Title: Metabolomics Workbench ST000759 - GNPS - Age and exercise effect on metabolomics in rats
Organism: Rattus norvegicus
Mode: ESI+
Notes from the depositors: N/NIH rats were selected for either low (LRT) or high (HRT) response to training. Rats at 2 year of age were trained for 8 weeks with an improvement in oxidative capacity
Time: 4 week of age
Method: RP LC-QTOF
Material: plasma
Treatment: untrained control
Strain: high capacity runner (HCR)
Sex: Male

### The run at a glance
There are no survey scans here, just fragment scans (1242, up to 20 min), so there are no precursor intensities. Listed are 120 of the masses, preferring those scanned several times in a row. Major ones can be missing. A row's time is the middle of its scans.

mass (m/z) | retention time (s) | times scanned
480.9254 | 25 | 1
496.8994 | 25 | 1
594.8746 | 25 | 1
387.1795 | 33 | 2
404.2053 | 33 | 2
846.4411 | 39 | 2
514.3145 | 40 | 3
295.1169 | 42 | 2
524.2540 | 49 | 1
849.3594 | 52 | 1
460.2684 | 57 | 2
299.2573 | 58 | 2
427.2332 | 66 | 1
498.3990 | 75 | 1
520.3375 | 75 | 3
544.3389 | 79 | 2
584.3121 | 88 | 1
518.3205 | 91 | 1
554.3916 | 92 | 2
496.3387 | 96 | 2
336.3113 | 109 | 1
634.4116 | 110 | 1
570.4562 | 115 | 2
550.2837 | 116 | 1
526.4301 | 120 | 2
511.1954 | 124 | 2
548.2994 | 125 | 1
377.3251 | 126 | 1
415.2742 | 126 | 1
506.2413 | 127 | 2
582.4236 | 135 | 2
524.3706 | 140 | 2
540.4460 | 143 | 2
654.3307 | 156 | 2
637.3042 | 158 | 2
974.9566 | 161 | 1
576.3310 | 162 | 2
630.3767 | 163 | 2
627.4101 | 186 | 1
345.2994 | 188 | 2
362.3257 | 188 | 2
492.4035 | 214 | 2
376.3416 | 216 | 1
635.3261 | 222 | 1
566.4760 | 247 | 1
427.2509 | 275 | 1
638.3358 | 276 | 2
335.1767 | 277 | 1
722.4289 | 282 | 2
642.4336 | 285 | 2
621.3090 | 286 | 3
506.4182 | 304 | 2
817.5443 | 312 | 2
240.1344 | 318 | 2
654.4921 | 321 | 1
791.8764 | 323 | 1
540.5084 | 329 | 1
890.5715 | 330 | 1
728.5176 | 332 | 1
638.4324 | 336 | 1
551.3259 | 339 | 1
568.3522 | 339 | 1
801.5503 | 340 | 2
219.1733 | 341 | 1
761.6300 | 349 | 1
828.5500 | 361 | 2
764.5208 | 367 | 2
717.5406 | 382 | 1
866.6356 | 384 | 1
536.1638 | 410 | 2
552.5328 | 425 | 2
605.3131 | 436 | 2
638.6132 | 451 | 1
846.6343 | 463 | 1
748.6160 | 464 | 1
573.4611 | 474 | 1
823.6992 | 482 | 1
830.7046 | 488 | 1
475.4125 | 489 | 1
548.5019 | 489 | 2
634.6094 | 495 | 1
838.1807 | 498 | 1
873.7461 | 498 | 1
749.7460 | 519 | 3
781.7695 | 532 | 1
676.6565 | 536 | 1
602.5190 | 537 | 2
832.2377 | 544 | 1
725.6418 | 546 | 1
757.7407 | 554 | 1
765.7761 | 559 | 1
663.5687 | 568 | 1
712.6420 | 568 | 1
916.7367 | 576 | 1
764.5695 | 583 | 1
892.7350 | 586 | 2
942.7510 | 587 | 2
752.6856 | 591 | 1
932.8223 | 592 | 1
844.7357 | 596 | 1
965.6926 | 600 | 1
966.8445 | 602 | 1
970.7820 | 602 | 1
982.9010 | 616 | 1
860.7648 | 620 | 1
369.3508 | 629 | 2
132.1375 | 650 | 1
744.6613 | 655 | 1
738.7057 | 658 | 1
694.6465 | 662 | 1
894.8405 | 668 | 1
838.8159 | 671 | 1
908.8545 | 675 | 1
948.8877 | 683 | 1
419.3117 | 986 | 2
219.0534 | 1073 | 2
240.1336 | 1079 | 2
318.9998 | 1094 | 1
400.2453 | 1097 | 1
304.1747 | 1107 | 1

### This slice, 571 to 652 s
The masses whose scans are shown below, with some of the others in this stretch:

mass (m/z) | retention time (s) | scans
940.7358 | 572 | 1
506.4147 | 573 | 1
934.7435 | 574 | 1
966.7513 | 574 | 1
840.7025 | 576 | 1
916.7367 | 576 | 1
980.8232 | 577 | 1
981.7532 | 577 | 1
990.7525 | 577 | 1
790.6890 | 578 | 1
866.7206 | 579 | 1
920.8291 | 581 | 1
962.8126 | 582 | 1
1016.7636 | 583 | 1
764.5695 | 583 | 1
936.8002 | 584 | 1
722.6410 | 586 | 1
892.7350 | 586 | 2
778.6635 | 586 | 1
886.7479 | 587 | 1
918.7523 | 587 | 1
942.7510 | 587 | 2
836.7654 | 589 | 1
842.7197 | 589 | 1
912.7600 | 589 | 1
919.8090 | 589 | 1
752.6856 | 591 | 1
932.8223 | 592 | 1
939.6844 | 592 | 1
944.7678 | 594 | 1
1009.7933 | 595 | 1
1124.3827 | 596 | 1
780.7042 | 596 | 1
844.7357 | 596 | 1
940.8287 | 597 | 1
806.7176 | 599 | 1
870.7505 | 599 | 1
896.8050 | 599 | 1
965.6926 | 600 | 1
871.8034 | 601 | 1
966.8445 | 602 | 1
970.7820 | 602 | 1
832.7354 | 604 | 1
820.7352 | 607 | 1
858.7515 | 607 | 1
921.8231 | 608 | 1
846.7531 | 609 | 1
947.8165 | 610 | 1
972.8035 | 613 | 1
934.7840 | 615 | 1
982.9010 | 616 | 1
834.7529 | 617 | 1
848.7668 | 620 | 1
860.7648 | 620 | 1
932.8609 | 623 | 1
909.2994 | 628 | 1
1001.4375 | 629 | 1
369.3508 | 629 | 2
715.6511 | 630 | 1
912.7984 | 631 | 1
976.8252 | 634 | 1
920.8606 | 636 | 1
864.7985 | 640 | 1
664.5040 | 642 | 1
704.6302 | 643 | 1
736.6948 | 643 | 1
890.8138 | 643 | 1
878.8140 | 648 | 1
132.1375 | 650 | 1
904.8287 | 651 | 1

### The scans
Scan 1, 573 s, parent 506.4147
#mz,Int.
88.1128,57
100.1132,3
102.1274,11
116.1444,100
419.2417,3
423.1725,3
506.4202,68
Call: Low-mass fragments fit 116.1444 C7H18N+, 102.1274 C6H16N+, 88.1128 C5H14N+.

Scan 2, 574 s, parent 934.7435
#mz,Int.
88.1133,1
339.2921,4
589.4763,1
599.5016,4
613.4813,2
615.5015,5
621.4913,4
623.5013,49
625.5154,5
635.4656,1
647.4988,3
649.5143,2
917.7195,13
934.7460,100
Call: Ion C59H100NO7+, likely [M+NH4]+ of C59H96O7; structure open. (p = 0.89). Likely class: Glycerolipids.
Peak formulas, by exact mass:
- 599.5016 C39H67O4+
- 621.4913 C41H65O4+
- 623.5013 C41H67O4+
- 917.7195 C59H97O7+ loss of NH3
- 934.7460 precursor

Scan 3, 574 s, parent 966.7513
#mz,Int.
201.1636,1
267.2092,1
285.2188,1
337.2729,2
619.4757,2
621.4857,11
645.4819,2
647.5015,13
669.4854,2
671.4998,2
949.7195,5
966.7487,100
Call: The ion is C63H100NO6+. (p = 0.99).
Peak formulas, by exact mass:
- 201.1636 C15H21+
- 337.2729 C21H37O3+
- 621.4857 C41H65O4+
- 647.5015 C43H67O4+
- 669.4854 C45H65O4+
- 966.7487 precursor

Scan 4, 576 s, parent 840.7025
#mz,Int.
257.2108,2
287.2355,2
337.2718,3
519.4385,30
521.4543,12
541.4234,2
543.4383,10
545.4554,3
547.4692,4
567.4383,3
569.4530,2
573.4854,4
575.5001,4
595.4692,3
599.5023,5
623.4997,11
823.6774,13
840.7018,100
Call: Lipid: TG 50:6 (C53H90O6, [M+NH4]+). Only the total of carbons and double bonds is known.
Peak formulas, by exact mass:
- 257.2108 C15H29O3+
- 519.4385 C33H59O4+
- 521.4543 C33H61O4+
- 541.4234 C35H57O4+
- 543.4383 C35H59O4+
- 545.4554 C35H61O4+
- 567.4383 C37H59O4+
- 573.4854 C37H65O4+
- 595.4692 C39H63O4+
- 599.5023 C39H67O4+
- 823.6774 C53H91O6+ loss of NH3
- 840.7018 precursor

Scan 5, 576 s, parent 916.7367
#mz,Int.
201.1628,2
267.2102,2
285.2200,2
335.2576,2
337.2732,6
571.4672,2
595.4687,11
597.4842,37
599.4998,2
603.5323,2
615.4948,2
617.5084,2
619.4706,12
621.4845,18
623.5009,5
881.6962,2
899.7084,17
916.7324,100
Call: triacylglycerol; TG 56:10; C59H94O6; [M+NH4]+.
Peak formulas, by exact mass:
- 201.1628 C15H21+
- 267.2102 C20H27+
- 285.2200 C20H29O+
- 335.2576 C21H35O3+
- 337.2732 C21H37O3+
- 603.5323 C39H71O4+
- 619.4706 C41H63O4+
- 623.5009 C41H67O4+
- 899.7084 C59H95O6+ loss of NH3
- 916.7324 precursor

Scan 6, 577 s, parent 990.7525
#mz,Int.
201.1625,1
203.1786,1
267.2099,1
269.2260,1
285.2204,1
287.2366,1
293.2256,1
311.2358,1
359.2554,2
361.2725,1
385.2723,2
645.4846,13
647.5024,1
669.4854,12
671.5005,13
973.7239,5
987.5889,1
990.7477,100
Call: [M+NH4]+ of C65H96O6. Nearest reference: TG 62:15; the fit is partial.
Peak formulas, by exact mass:
- 203.1786 C15H23+
- 267.2099 C20H27+
- 269.2260 C20H29+
- 287.2366 C20H31O+
- 293.2256 C22H29+
- 311.2358 C22H31O+
- 361.2725 C23H37O3+
- 385.2723 C25H37O3+
- 645.4846 C43H65O4+
- 669.4854 C45H65O4+
- 973.7239 C65H97O6+ loss of NH3
- 990.7477 precursor

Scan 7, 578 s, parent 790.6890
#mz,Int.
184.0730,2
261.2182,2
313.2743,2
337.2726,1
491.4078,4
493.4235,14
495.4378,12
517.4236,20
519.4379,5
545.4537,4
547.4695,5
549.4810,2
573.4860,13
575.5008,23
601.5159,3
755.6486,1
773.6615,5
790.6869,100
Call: Level 3: TG 46:3 | C49H88O6 | [M+NH4]+.
Peak formulas, by exact mass:
- 313.2743 C19H37O3+
- 337.2726 C21H37O3+
- 491.4078 C31H55O4+
- 493.4235 C31H57O4+
- 517.4236 C33H57O4+
- 545.4537 C35H61O4+
- 547.4695 C35H63O4+
- 573.4860 C37H65O4+
- 575.5008 C37H67O4+
- 773.6615 C49H89O6+ loss of NH3
- 790.6869 precursor

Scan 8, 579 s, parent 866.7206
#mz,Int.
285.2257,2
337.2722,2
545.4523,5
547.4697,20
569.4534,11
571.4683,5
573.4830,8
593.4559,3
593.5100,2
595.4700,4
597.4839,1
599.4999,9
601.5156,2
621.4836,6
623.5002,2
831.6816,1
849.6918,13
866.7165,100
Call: Lipid: TG 52:7 (C55H92O6, [M+NH4]+).
Peak formulas, by exact mass:
- 337.2722 C21H37O3+
- 547.4697 C35H63O4+
- 593.4559 C39H61O4+
- 595.4700 C39H63O4+
- 866.7165 precursor

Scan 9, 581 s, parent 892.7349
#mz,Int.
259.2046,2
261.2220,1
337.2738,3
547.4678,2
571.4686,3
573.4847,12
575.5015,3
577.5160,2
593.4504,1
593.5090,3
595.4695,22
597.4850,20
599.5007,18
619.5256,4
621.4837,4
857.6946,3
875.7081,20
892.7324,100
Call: [M+NH4]+ of TG 54:8, C57H94O6 (rule-based lipid annotation).
Peak formulas, by exact mass:
- 259.2046 C18H27O+
- 261.2220 C18H29O+
- 337.2738 C21H37O3+
- 575.5015 C37H67O4+
- 595.4695 C39H63O4+
- 597.4850 C39H65O4+
- 599.5007 C39H67O4+
- 875.7081 C57H95O6+ loss of NH3
- 892.7324 precursor

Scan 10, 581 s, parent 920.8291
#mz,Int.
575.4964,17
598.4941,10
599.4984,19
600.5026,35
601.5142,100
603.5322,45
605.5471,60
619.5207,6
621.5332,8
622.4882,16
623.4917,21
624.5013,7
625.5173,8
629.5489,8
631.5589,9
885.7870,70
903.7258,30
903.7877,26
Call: The ion is C57H110NO7+. A better scan would help confirm this.

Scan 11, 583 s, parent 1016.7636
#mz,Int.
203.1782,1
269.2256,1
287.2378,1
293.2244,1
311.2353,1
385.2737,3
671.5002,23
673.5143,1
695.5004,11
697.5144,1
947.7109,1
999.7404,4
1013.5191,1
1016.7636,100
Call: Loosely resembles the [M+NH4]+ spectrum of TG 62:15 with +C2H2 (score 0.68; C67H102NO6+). Neutral losses: NH3 to 999.7404.

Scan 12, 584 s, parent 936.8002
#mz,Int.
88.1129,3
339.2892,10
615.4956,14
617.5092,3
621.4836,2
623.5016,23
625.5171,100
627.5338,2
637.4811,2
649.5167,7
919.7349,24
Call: [M+NH4]+ of TG 57:7, C60H102O6 (rule-based lipid annotation).
Peak formulas, by exact mass:
- 339.2892 C21H39O3+
- 615.4956 C39H67O5+
- 623.5016 C41H67O4+
- 625.5171 C41H69O4+
- 649.5167 C43H69O4+

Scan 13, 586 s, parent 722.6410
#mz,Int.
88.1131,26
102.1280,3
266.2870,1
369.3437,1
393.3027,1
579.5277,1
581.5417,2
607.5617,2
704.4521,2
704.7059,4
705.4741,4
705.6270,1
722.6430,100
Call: Low-mass fragments fit 102.1280 C6H16N+, 88.1131 C5H14N+.

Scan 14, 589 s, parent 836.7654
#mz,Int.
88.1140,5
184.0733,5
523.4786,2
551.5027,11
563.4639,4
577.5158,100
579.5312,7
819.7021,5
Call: The ion is C52H102NO6+. A better scan would help confirm this.

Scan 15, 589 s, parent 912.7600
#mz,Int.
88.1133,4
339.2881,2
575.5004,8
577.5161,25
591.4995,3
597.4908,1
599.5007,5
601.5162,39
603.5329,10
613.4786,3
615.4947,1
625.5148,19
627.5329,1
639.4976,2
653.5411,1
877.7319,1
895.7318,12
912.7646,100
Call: Ion formula probably C57H102NO7+.

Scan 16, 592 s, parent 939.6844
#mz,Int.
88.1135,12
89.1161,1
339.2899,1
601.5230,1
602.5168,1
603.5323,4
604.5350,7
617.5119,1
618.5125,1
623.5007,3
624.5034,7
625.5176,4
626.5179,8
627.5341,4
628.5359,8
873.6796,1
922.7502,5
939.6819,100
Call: Ion formula probably C59H96KO6+. Another ion of the same compound would help confirm this. (p = 0.67).
Peak formulas, by exact mass:
- 339.2899 C21H39O3+
- 601.5230 C39H69O4+
- 603.5323 C39H71O4+
- 604.5350 C41H73K+•
- 617.5119 C39H69O5+
- 618.5125 C41H71KO+•
- 624.5034 C43H69K+•
- 626.5179 C43H71K+•
- 627.5341 C41H71O4+
- 628.5359 C43H73K+•
- 873.6796 C55H94KO5+ loss of C4H2O
- 939.6819 precursor

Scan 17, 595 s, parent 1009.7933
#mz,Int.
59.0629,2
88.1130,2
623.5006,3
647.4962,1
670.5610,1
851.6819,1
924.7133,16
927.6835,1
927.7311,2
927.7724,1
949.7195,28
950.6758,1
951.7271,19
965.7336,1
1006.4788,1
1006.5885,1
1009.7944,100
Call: Ion formula probably C65H105N2O6+. Another ion of the same compound would help confirm this. (p = 0.73).
Peak formulas, by exact mass:
- 88.1130 C5H14N+
- 924.7133 C60H94NO6+ loss of C5H11N
- 927.7311 C63H95N2O3+
- 949.7195 C62H95NO6+•
- 951.7271 C62H97NO6+•
- 965.7336 C62H97N2O6+ loss of C3H8
- 1009.7944 precursor

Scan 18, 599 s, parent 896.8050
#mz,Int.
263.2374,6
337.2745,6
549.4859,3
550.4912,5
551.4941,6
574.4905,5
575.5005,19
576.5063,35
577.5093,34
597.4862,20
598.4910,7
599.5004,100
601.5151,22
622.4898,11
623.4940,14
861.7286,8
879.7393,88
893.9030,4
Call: Ion formula probably C58H106NO5+. Another ion of the same compound would help confirm this. (p = 0.74).
Peak formulas, by exact mass:
- 263.2374 C18H31O+
- 337.2745 C21H37O3+
- 575.5005 C37H67O4+
- 577.5093 C36H67NO4+•
- 597.4862 C39H65O4+
- 599.5004 C39H67O4+

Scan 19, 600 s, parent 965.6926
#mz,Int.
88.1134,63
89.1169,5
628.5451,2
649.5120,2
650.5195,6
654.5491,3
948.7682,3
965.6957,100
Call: Ion formula probably C61H98KO6+. Another ion of the same compound would help confirm this.

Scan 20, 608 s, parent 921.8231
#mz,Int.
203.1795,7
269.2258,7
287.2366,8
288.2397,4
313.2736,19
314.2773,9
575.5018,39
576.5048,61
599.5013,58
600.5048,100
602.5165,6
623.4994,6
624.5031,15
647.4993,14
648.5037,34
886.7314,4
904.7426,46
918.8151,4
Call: Ion formula probably C61H109O5+.

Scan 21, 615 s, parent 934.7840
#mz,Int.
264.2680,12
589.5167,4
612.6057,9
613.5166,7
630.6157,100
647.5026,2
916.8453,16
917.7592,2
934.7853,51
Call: Ion formula probably C60H104NO6+. (p = 0.89).
Peak formulas, by exact mass:
- 264.2680 C18H34N+
- 589.5167 C38H69O4+
- 613.5166 C40H69O4+
- 630.6157 C42H80NO2+
- 934.7853 precursor

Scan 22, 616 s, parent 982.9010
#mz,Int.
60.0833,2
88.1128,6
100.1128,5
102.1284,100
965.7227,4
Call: Low-mass fragments fit 102.1284 C6H16N+, 100.1128 C6H14N+, 88.1128 C5H14N+.

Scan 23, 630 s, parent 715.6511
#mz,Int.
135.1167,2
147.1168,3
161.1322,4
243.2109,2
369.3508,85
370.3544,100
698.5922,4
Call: Candidate ion formulas, none certain: C42H87N2O6+ 0.21.

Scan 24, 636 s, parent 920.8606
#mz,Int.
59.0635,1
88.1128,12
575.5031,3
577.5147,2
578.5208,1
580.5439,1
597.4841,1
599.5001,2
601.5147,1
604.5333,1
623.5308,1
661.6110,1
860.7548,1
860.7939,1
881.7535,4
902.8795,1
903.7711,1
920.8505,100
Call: Ion formula probably C58H114NO6+.

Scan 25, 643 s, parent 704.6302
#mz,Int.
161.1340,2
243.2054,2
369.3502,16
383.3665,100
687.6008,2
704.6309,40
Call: Tentatively CCCCCC=CCC=CCC=CCCCCCCC(=O)OC1CCC2(C)C(=CCC3C2CCC2(C)C(C(C)C=CC(C)C(C)C)CCC32)C1 or a related isomer (C48H78O2, [M+NH4]+). (p = 0.65).
Peak formulas, by exact mass:
- 369.3502 C27H45+
- 383.3665 C28H47+
- 704.6309 precursor

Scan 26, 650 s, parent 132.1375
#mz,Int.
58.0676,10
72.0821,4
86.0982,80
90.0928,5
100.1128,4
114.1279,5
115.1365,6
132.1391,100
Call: Ion formula probably C7H18NO+. This spectrum alone may not be enough to confirm it.

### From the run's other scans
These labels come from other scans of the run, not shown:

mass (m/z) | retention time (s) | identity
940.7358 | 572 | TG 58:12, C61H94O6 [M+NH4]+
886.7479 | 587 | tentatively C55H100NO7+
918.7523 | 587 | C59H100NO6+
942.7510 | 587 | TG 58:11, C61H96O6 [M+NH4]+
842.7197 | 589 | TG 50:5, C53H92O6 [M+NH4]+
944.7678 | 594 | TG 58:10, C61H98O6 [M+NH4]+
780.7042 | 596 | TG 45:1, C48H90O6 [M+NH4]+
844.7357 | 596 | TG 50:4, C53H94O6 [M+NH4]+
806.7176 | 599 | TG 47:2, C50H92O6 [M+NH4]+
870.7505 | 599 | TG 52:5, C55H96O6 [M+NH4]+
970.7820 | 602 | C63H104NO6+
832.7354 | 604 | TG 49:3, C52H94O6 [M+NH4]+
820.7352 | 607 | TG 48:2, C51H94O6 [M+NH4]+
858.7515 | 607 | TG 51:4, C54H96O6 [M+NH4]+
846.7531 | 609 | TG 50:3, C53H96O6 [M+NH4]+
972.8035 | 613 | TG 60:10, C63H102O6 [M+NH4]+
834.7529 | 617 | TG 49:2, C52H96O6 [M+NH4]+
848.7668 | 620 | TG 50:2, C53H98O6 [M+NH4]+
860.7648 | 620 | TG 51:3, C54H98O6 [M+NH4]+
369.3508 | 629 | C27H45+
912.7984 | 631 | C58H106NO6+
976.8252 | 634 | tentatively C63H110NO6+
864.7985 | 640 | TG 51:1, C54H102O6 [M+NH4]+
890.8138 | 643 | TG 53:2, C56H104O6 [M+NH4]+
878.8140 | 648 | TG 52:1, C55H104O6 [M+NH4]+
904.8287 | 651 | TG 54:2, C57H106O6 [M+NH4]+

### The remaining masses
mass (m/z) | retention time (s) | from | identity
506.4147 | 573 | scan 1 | unlabelled
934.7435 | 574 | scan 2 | probably C59H96O7 [M+NH4]+
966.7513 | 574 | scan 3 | C63H100NO6+
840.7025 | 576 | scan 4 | TG 50:6, C53H90O6 [M+NH4]+
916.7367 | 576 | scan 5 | TG 56:10, C59H94O6 [M+NH4]+
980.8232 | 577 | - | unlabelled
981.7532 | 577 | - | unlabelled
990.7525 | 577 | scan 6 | tentatively TG 62:15 or an isomer, C65H96O6 [M+NH4]+
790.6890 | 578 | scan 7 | TG 46:3, C49H88O6 [M+NH4]+
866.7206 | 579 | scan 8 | TG 52:7, C55H92O6 [M+NH4]+
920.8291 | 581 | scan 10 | probably C57H110NO7+
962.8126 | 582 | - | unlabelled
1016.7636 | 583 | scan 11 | unlabelled
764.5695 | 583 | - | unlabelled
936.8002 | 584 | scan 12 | TG 57:7, C60H102O6 [M+NH4]+
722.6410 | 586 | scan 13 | unlabelled
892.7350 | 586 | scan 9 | TG 54:8, C57H94O6 [M+NH4]+
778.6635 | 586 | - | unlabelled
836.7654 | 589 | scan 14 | probably C52H102NO6+
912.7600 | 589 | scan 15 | tentatively C57H102NO7+
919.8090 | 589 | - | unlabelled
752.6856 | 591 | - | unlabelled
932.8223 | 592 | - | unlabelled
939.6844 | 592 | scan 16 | tentatively C59H96KO6+
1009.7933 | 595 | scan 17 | tentatively C65H105N2O6+
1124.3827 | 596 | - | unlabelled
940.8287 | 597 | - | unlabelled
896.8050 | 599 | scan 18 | tentatively C58H106NO5+
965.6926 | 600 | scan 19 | tentatively C61H98KO6+
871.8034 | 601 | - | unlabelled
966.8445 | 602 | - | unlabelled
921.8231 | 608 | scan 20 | tentatively C61H109O5+
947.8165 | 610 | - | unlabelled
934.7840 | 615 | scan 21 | tentatively C60H104NO6+
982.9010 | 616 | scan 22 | unlabelled
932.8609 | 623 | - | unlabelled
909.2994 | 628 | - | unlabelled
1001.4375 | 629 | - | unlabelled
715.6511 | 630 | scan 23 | unlabelled
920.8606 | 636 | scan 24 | tentatively C58H114NO6+
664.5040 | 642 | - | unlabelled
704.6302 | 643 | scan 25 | tentatively CCCCCC=CCC=CCC=CCCCCCCC(=O)OC1CCC2(C)C(=CCC3C2CCC2(C)C(C(C)C=CC(C)C(C)C)CCC32)C1 or an isomer, C48H78O2 [M+NH4]+
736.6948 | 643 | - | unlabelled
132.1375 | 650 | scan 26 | tentatively C7H18NO+